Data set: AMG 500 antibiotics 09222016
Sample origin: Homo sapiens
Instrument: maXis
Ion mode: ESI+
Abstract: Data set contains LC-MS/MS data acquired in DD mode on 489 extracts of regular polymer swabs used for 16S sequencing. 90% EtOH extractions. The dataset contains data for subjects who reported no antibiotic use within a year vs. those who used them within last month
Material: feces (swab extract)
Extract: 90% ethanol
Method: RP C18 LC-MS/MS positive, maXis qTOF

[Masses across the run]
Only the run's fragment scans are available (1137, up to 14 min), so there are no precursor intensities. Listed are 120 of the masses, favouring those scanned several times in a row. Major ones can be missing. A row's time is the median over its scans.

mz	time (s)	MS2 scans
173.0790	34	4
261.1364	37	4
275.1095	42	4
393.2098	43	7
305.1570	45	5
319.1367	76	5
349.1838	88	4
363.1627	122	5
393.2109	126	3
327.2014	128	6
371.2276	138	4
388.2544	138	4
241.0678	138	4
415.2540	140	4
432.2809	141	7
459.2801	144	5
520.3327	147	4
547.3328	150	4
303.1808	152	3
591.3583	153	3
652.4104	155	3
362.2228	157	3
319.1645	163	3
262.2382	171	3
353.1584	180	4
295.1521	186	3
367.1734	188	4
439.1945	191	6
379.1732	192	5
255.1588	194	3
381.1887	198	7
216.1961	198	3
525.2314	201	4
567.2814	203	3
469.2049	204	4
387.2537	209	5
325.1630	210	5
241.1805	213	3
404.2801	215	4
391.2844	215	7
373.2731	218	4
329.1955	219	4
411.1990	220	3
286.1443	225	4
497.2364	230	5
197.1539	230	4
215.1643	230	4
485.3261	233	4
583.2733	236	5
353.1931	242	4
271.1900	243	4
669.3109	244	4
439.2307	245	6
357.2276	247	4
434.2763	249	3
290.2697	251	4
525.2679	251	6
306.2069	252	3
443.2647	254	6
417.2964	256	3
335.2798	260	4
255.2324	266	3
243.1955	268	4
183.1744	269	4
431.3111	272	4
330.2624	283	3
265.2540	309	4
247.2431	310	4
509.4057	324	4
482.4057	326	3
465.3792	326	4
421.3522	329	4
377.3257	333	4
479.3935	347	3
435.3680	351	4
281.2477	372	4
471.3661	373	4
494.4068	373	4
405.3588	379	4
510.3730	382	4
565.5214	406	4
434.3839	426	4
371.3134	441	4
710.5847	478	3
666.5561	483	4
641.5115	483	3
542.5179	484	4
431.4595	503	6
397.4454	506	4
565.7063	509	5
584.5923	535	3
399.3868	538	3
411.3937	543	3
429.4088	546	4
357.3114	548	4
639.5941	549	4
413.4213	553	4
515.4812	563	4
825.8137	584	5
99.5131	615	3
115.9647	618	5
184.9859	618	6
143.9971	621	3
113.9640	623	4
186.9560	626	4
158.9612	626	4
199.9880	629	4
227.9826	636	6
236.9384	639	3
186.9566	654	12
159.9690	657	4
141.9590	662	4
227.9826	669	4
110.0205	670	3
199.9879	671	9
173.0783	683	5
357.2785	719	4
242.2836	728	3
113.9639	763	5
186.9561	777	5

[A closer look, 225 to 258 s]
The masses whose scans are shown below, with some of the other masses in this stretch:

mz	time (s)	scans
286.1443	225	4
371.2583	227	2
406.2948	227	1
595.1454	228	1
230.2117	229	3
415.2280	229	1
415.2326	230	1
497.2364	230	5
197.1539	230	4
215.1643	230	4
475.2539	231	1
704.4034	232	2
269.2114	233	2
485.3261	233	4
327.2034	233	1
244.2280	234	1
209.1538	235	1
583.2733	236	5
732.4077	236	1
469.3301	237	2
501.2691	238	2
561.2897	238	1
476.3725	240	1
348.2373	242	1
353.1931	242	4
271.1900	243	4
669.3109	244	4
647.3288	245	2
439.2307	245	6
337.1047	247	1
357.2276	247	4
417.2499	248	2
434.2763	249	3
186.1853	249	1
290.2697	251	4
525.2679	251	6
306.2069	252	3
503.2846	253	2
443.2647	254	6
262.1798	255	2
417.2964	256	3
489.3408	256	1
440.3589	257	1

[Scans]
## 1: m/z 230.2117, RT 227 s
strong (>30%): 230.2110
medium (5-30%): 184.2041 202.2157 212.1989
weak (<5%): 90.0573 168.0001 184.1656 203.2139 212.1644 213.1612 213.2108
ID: Likely formula C13H27NO2 ([M+H]+, ion C13H28NO2+).
Peak assignments:
184.2041: C12H26N+ loss of CH2O2
202.2157: C12H28NO+ loss of CO
212.1989: C13H26NO+ loss of H2O
230.2110: C13H28NO2+ (precursor)

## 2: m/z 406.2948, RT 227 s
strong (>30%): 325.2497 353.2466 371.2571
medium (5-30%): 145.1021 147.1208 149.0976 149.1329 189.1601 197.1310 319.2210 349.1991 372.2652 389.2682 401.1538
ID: Tentatively 3,12-Diketocholanic acid, CC(CCC(=O)O)C1CCC2C3CCC4CC(=O)CCC4(C)C3CC(=O)C12C (C24H36O4, [M+NH4]+). Likely class: Steroids and steroid derivatives.
Peak assignments:
145.1021: C11H13+
149.0976: C10H13O+
149.1329: C11H17+
197.1310: C15H17+
325.2497: C23H33O+
353.2466: C24H33O2+ loss of 2 H2O + NH3
371.2571: C24H35O3+ loss of H2O + NH3
389.2682: C24H37O4+ loss of NH3
Chance of each structure for C24H36O4 [M+NH4]+:
3,12-Diketocholanic acid, CC(CCC(=O)O)C1CCC2C3CCC4CC(=O)CCC4(C)C3CC(=O)C12C: 66%
3,7-Diketocholanic acid, CC(CCC(=O)O)C1CCC2C3C(=O)CC4CC(=O)CCC4(C)C3CCC12C: 7%
not listed: 27%

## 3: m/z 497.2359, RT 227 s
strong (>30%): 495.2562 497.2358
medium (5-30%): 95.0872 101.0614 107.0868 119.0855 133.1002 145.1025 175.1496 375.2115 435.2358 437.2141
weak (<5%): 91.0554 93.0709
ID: Ion formula probably C23H38NaO10+. A better scan would help confirm this.
Peak assignments:
91.0554: C7H7+
93.0709: C7H9+
95.0872: C7H11+
101.0614: C5H9O2+
107.0868: C8H11+
119.0855: C9H11+
145.1025: C11H13+
175.1496: C13H19+
375.2115: C20H32NaO5+
435.2358: C22H36NaO7+ loss of CH2O3
437.2141: C21H34NaO8+ loss of C2H4O2
497.2358: C23H38NaO10+ (precursor)

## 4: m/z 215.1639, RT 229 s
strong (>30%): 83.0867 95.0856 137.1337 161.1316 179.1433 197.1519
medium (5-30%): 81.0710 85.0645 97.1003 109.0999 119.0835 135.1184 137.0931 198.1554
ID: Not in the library, but it fragments like 3-hydroxylauric acid (CCCCCCCCCC(O)CC(=O)O) offset by -2.0157 = -H2. Ion C12H23O3+, neutral C12H22O3. Likely change: two fewer hydrogens (one more ring or double bond). The link is tentative.
Peak assignments:
81.0710: C6H9+
83.0867: C6H11+
85.0645: C5H9O+
95.0856: C7H11+
97.1003: C7H13+
109.0999: C8H13+
135.1184: C10H15+
137.1337: C10H17+ loss of C2H6O3
161.1316: C12H17+ loss of 3 H2O
179.1433: C12H19O+ loss of 2 H2O
197.1519: C12H21O2+ loss of H2O

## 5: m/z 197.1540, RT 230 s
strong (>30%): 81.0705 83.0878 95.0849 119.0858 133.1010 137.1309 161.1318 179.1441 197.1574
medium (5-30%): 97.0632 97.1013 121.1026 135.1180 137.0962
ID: Composition C12H21O2+; not identified further.
Peak assignments:
81.0705: C6H9+
95.0849: C7H11+
97.0632: C6H9O+
97.1013: C7H13+
119.0858: C9H11+
121.1026: C9H13+ loss of C3H8O2
133.1010: C10H13+
135.1180: C10H15+ loss of C2H6O2
137.0962: C9H13O+ loss of C3H8O
137.1309: C10H17+ loss of C2H4O2
161.1318: C12H17+ loss of 2 H2O
179.1441: C12H19O+ loss of H2O

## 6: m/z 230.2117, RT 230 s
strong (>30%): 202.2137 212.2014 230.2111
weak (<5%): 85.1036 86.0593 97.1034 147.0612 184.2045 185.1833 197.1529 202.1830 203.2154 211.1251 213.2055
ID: Composition C13H28NO2+; not identified further. A better scan would help confirm this.

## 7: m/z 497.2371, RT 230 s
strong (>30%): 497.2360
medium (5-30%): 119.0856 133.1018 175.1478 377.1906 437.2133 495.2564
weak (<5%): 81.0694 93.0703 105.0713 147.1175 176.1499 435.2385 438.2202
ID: Ion formula probably C23H38NaO10+.
Peak assignments:
93.0703: C7H9+
105.0713: C8H9+
119.0856: C9H11+
133.1018: C10H13+
147.1175: C11H15+
377.1906: C19H30NaO6+
435.2385: C22H36NaO7+ loss of CH2O3
437.2133: C21H34NaO8+ loss of C2H4O2
497.2360: C23H38NaO10+ (precursor)

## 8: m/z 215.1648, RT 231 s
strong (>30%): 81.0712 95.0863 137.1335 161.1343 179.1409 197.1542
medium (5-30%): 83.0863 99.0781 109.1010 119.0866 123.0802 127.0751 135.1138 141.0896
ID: Likely formula C12H22O3 ([M+H]+, ion C12H23O3+).
Peak assignments:
81.0712: C6H9+
83.0863: C6H11+
95.0863: C7H11+
109.1010: C8H13+
119.0866: C9H11+
127.0751: C7H11O2+ loss of C5H12O
137.1335: C10H17+ loss of C2H6O3
141.0896: C8H13O2+ loss of C4H10O
161.1343: C12H17+ loss of 3 H2O
197.1542: C12H21O2+ loss of H2O

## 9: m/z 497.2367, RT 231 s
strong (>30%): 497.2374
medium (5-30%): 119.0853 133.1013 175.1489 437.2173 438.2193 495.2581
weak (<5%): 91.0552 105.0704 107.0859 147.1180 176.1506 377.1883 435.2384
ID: Ion formula probably C23H38NaO10+.
Peak assignments:
91.0552: C7H7+
105.0704: C8H9+
107.0859: C8H11+
119.0853: C9H11+
133.1013: C10H13+
147.1180: C11H15+
175.1489: C13H19+
435.2384: C22H36NaO7+ loss of CH2O3
497.2374: C23H38NaO10+ (precursor)

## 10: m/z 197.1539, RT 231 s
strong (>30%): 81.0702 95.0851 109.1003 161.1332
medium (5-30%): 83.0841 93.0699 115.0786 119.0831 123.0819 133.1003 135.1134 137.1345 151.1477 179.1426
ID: Elutes with scan 8, and together they fit one molecule, C12H22O3, as [M+H]+ there and [M+H-H2O]+ here. The ion is then C12H21O2+.
Peak assignments:
81.0702: C6H9+
83.0841: C6H11+
93.0699: C7H9+
95.0851: C7H11+
109.1003: C8H13+ loss of C4H8O2
123.0819: C8H11O+ loss of C4H10O
133.1003: C10H13+
137.1345: C10H17+ loss of C2H4O2
151.1477: C11H19+ loss of CH2O2
161.1332: C12H17+ loss of 2 H2O
179.1426: C12H19O+ loss of H2O

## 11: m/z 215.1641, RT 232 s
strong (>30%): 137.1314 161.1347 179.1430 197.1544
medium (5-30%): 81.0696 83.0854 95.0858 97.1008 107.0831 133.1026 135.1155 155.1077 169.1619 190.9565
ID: Likely formula C12H22O3 ([M+H]+, ion C12H23O3+).
Peak assignments:
81.0696: C6H9+
83.0854: C6H11+
95.0858: C7H11+
97.1008: C7H13+
133.1026: C10H13+
135.1155: C10H15+
137.1314: C10H17+ loss of C2H6O3
155.1077: C9H15O2+ loss of C3H8O
179.1430: C12H19O+ loss of 2 H2O
197.1544: C12H21O2+ loss of H2O

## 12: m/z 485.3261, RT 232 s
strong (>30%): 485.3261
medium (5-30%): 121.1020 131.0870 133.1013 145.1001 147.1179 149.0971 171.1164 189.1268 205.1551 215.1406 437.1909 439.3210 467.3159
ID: Composition C30H45O5+; not identified further.
Peak assignments:
121.1020: C9H13+
131.0870: C10H11+
133.1013: C10H13+
145.1001: C11H13+
147.1179: C11H15+
149.0971: C10H13O+
171.1164: C13H15+
189.1268: C13H17O+
439.3210: C29H43O3+ loss of CH2O2
467.3159: C30H43O4+ loss of H2O
485.3261: C30H45O5+ (precursor)

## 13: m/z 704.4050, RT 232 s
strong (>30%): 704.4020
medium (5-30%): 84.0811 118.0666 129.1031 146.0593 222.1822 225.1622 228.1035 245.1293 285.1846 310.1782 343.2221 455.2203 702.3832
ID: Low-mass fragments fit 84.0811 C5H10N+. No formula scored well. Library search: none.

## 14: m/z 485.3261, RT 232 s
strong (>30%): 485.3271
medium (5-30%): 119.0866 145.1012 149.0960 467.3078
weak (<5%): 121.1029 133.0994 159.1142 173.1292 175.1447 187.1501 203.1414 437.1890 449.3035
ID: Composition C30H45O5+; not identified further.
Peak assignments:
119.0866: C9H11+
121.1029: C9H13+
133.0994: C10H13+
145.1012: C11H13+
149.0960: C10H13O+
187.1501: C14H19+
203.1414: C14H19O+
449.3035: C30H41O3+ loss of 2 H2O
485.3271: C30H45O5+ (precursor)

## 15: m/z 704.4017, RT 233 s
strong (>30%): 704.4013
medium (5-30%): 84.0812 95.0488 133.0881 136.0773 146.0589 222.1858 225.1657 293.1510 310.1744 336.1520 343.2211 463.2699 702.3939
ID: Low-mass fragments fit 84.0812 C5H10N+. No formula scored well. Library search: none.

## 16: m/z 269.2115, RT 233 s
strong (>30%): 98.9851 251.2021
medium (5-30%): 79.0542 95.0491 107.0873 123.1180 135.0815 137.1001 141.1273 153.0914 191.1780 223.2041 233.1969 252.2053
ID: Composition C16H29O3+; not identified further.
Peak assignments:
79.0542: C6H7+
95.0491: C6H7O+
107.0873: C8H11+
123.1180: C9H15+
135.0815: C9H11O+
141.1273: C9H17O+
153.0914: C9H13O2+
191.1780: C14H23+ loss of C2H6O3
223.2041: C15H27O+ loss of CH2O2
251.2021: C16H27O2+ loss of H2O

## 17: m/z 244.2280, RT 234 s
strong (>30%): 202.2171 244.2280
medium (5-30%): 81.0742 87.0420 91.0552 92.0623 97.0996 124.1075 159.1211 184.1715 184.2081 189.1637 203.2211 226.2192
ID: Likely formula C14H29NO2 ([M+H]+, ion C14H30NO2+). Likely class: Carboxylic acids and derivatives.
Peak assignments:
91.0552: C7H7+
97.0996: C7H13+
184.1715: C11H22NO+ loss of C3H8O
184.2081: C12H26N+ loss of C2H4O2
202.2171: C12H28NO+ loss of C2H2O
226.2192: C14H28NO+ loss of H2O
244.2280: C14H30NO2+ (precursor)
Chance of each structure for C14H29NO2 [M+H]+:
CCCCCCCCCCN(CCO)C(C)=O (in silico): 21%
not listed: 79%

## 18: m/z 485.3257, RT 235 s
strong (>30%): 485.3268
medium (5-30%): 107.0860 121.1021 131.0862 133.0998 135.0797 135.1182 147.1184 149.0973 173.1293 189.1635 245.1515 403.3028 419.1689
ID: Likely formula C30H44O5 ([M+H]+, ion C30H45O5+).
Peak assignments:
107.0860: C8H11+
121.1021: C9H13+
131.0862: C10H11+
133.0998: C10H13+
135.0797: C9H11O+
135.1182: C10H15+
147.1184: C11H15+
149.0973: C10H13O+
189.1635: C14H21+
245.1515: C16H21O2+
403.3028: C29H39O+
485.3268: C30H45O5+ (precursor)
Chance of each structure for C30H44O5 [M+H]+:
CC1(C(=O)O)CCC2(C)CCC3(C)C(=CC(=O)C4C5(C)CCC(=O)OC(C)(C)C5CCC43C)C2C1: 8%
CC1(C(=O)O)CCC2(C)CCC3(C)C(=CC(=O)C4C5(C)CCCC(C)(C(=O)O)C5CCC43C)C2C1: 5%
C=C(C)C1CCC2(C)C(C(=O)C=C3C4CC(C)(C(=O)O)CCC4(C)CCC32C)C1(C)CCC(=O)O: 5%
CC1(C(=O)O)CCC2(C)CCC3(C)C(=CC(=O)C4C5(C)C=C(O)C(O)C(C)(C)C5CCC43C)C2C1: 4%
CC1(C(=O)O)CCC2(C)CCC3(C)C(=CC(=O)C4C5(C)C6OC6C(O)C(C)(C)C5CCC43C)C2C1: 4%
not listed: 74%

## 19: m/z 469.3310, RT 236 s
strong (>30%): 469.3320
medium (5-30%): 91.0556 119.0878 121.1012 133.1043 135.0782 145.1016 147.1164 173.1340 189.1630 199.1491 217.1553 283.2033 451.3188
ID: Composition C30H45O4+; not identified further.
Peak assignments:
91.0556: C7H7+
121.1012: C9H13+
145.1016: C11H13+
147.1164: C11H15+
173.1340: C13H17+
189.1630: C14H21+
199.1491: C15H19+
283.2033: C20H27O+
451.3188: C30H43O3+ loss of H2O
469.3320: C30H45O4+ (precursor)

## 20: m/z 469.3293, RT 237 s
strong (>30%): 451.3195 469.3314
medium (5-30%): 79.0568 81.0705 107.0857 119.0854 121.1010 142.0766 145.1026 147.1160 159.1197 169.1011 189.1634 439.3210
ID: Ion formula probably C30H45O4+.
Peak assignments:
81.0705: C6H9+
107.0857: C8H11+
119.0854: C9H11+
121.1010: C9H13+
145.1026: C11H13+
147.1160: C11H15+
169.1011: C13H13+
189.1634: C14H21+
439.3210: C29H43O3+ loss of CH2O
451.3195: C30H43O3+ loss of H2O
469.3314: C30H45O4+ (precursor)

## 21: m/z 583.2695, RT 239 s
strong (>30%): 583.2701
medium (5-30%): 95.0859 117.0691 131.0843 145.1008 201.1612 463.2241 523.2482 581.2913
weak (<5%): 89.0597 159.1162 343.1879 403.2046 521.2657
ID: Neutral losses: C2H4O2 to 523.2482, C6H12O6 to 403.2046. Low-mass fragments fit 89.0597 C4H9O2+. No formula scored well. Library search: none.

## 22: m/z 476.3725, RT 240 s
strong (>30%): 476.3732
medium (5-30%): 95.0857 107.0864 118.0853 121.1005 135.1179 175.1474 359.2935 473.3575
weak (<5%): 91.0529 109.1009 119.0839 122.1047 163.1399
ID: Ion formula probably C29H50NO4+.
Peak assignments:
91.0529: C7H7+
95.0857: C7H11+
107.0864: C8H11+
109.1009: C8H13+
118.0853: C5H12NO2+
119.0839: C9H11+
121.1005: C9H13+
135.1179: C10H15+
175.1474: C13H19+
359.2935: C24H39O2+
476.3732: C29H50NO4+ (precursor)

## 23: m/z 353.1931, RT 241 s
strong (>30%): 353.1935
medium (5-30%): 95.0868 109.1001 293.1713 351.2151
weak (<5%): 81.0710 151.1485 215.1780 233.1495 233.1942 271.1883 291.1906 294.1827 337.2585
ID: Likely formula C17H30O6 ([M+Na]+, ion C17H30NaO6+).
Peak assignments:
81.0710: C6H9+
95.0868: C7H11+
151.1485: C11H19+
233.1495: C13H22NaO2+
291.1906: C16H28NaO3+ loss of CH2O3
293.1713: C15H26NaO4+ loss of C2H4O2
353.1935: C17H30NaO6+ (precursor)
Chance of each structure for C17H30O6 [M+Na]+:
(3,7-diacetyloxy-2,8-dimethylnonan-5-yl) acetate, CC(=O)OC(CC(OC(C)=O)C(C)C)CC(OC(C)=O)C(C)C: 11%
2,2-bis(acetyloxymethyl)nonyl acetate, CCCCCCCC(COC(C)=O)(COC(C)=O)COC(C)=O: 11%
not listed: 78%

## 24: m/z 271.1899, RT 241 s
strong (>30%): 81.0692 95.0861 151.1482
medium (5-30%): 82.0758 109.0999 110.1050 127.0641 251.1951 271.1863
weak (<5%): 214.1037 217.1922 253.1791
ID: Likely formula C15H26O4 ([M+H]+, ion C15H27O4+).
Peak assignments:
81.0692: C6H9+
95.0861: C7H11+
109.0999: C8H13+
151.1482: C11H19+

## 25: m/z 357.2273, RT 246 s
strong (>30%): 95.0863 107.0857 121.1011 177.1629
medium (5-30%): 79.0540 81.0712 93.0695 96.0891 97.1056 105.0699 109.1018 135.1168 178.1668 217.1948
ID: Likely formula C19H32O6 ([M+H]+, ion C19H33O6+).
Peak assignments:
79.0540: C6H7+
81.0712: C6H9+
93.0695: C7H9+
95.0863: C7H11+
105.0699: C8H9+
107.0857: C8H11+
109.1018: C8H13+
121.1011: C9H13+
135.1168: C10H15+
177.1629: C13H21+
217.1948: C16H25+

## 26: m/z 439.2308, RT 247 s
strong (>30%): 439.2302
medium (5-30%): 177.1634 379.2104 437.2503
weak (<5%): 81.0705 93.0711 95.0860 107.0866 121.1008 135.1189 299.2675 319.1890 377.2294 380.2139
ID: Likely formula C21H36O8 ([M+Na]+, ion C21H36NaO8+). Likely class: Carboxylic acids and derivatives.
Peak assignments:
81.0705: C6H9+
93.0711: C7H9+
95.0860: C7H11+
107.0866: C8H11+
121.1008: C9H13+
135.1189: C10H15+
377.2294: C20H34NaO5+ loss of CH2O3
379.2104: C19H32NaO6+ loss of C2H4O2
439.2302: C21H36NaO8+ (precursor)

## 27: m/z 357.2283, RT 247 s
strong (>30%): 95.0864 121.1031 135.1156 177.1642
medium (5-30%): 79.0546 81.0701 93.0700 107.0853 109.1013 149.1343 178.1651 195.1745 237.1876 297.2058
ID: Likely formula C19H32O6 ([M+H]+, ion C19H33O6+).
Peak assignments:
79.0546: C6H7+
81.0701: C6H9+
93.0700: C7H9+
95.0864: C7H11+
107.0853: C8H11+
109.1013: C8H13+
121.1031: C9H13+
135.1156: C10H15+
149.1343: C11H17+
177.1642: C13H21+
195.1745: C13H23O+
237.1876: C15H25O2+
297.2058: C17H29O4+ loss of C2H4O2

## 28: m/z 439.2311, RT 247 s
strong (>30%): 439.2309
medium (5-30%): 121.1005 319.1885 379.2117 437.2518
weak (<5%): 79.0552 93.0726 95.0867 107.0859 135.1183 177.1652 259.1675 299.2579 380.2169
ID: Likely formula C21H36O8 ([M+Na]+, ion C21H36NaO8+). Likely class: Carboxylic acids and derivatives.
Peak assignments:
79.0552: C6H7+
95.0867: C7H11+
107.0859: C8H11+
135.1183: C10H15+
177.1652: C13H21+
259.1675: C15H24NaO2+
299.2579: C18H35O3+
439.2309: C21H36NaO8+ (precursor)

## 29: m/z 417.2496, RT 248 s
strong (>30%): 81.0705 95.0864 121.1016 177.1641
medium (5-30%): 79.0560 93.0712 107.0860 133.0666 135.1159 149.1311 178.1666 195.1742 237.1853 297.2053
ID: Appears at about the same time as scan 26, and together they fit one molecule, C21H36O8, as [M+Na]+ there and [M+H]+ here. So this ion is probably C21H37O8+.
Peak assignments:
79.0560: C6H7+
81.0705: C6H9+
93.0712: C7H9+
95.0864: C7H11+
107.0860: C8H11+
121.1016: C9H13+
133.0666: C9H9O+
135.1159: C10H15+
149.1311: C11H17+
177.1641: C13H21+
195.1742: C13H23O+
237.1853: C15H25O2+

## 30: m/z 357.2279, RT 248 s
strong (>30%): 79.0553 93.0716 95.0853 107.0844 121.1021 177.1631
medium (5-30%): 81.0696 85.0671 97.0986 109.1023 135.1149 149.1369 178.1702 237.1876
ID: Likely formula C19H32O6 ([M+H]+, ion C19H33O6+).
Peak assignments:
79.0553: C6H7+
81.0696: C6H9+
93.0716: C7H9+
95.0853: C7H11+
107.0844: C8H11+
109.1023: C8H13+
121.1021: C9H13+
177.1631: C13H21+
237.1876: C15H25O2+

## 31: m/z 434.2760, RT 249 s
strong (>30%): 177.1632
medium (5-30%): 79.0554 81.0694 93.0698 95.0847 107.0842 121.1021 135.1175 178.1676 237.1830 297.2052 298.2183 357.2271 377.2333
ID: Comes out with scan 26, and the two masses fit one molecule, C21H36O8, as [M+Na]+ there and [M+NH4]+ here. So this ion is probably C21H40NO8+.
Peak assignments:
79.0554: C6H7+
81.0694: C6H9+
93.0698: C7H9+
95.0847: C7H11+
107.0842: C8H11+
121.1021: C9H13+
135.1175: C10H15+
177.1632: C13H21+
237.1830: C15H25O2+
297.2052: C17H29O4+
298.2183: C20H28NO+
357.2271: C19H33O6+ loss of C2H7NO2
Chance of each structure for C21H36O8 [M+NH4]+:
[7-acetyloxy-4,4-bis(3-acetyloxypropyl)heptyl] acetate, CC(=O)OCCCC(CCCOC(C)=O)(CCCOC(C)=O)CCCOC(C)=O: 7%
[(2S,3S,4R)-2,3,4-triacetyloxytridecyl] acetate, CCCCCCCCCC(OC(C)=O)C(OC(C)=O)C(COC(C)=O)OC(C)=O: 5%
not listed: 88%

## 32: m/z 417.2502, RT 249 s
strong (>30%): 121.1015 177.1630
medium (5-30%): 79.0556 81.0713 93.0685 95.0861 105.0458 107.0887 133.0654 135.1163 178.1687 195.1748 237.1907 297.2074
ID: Appears at about the same time as scan 26, and together they fit one molecule, C21H36O8, as [M+Na]+ there and [M+H]+ here. That would make the ion C21H37O8+.
Peak assignments:
79.0556: C6H7+
81.0713: C6H9+
93.0685: C7H9+
95.0861: C7H11+
121.1015: C9H13+
133.0654: C9H9O+
135.1163: C10H15+
177.1630: C13H21+
195.1748: C13H23O+
297.2074: C17H29O4+

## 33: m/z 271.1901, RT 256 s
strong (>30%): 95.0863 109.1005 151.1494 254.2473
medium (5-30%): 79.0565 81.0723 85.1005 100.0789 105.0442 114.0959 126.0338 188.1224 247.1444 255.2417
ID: Likely formula C15H26O4 ([M+H]+, ion C15H27O4+). A better scan would help confirm this.
Peak assignments:
85.1005: C6H13+
95.0863: C7H11+
109.1005: C8H13+
151.1494: C11H19+

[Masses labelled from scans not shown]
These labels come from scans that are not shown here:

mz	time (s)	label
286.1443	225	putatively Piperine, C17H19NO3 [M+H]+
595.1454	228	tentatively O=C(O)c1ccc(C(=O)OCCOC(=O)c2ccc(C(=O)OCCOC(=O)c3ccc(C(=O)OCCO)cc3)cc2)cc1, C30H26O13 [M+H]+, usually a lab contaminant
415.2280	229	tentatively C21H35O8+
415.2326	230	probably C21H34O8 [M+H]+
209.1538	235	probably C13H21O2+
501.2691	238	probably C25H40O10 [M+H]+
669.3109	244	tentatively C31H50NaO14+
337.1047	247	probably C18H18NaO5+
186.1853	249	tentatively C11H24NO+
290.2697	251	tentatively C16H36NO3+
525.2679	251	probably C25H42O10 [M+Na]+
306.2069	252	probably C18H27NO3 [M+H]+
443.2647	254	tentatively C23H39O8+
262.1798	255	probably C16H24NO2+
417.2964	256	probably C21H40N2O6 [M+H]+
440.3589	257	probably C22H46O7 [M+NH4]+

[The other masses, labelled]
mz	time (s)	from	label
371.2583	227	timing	probably [M+H-H2O]+ of the molecule that gives 406.2948 (tentatively 3,12-Diketocholanic acid)
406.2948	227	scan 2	tentatively 3,12-Diketocholanic acid, C24H36O4 [M+NH4]+
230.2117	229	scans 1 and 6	probably C13H27NO2 [M+H]+
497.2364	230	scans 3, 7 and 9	tentatively C23H38NaO10+
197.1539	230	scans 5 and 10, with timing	probably [M+H-H2O]+ of the molecule that gives 215.1643 (C12H22O3)
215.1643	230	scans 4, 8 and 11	probably C12H22O3 [M+H]+
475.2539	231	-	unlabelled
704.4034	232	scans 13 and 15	unlabelled
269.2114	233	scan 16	C16H29O3+
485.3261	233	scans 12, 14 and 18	probably C30H44O5 [M+H]+
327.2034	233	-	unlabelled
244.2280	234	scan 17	probably C14H29NO2 [M+H]+
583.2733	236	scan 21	unlabelled
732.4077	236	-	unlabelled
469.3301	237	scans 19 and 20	C30H45O4+
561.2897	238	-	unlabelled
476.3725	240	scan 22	tentatively C29H50NO4+
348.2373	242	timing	probably [M+NH4]+ of the molecule that gives 353.1931 (C17H30O6)
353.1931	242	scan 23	probably C17H30O6 [M+Na]+
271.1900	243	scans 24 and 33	probably C15H26O4 [M+H]+
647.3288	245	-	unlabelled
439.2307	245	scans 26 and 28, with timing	probably [M+Na]+ of the molecule that gives 417.2499 (C21H36O8)
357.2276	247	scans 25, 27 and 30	probably C19H32O6 [M+H]+
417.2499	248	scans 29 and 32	probably C21H36O8 [M+H]+
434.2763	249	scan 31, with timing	probably [M+NH4]+ of the molecule that gives 417.2499 (C21H36O8)
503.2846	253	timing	probably [M+H]+ of the molecule that gives 525.2679 (C25H42O10)
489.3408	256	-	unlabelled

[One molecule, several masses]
- At 227 s, 2 masses probably come from one molecule, tentatively 3,12-Diketocholanic acid (C24H36O4): 406.2948 [M+NH4]+ and 371.2583 [M+H-H2O]+.
- At 230 s, 2 masses probably come from one molecule, C12H22O3: 215.1643 [M+H]+ and 197.1539 [M+H-H2O]+.
- At 242 s, 2 masses probably come from one molecule, C17H30O6: 353.1931 [M+Na]+ and 348.2373 [M+NH4]+.
- At 248 s, 3 masses probably come from one molecule, C21H36O8: 417.2499 [M+H]+, 439.2307 [M+Na]+ and 434.2763 [M+NH4]+.
- At 251 s, 2 masses probably come from one molecule, C25H42O10: 525.2679 [M+Na]+ and 503.2846 [M+H]+.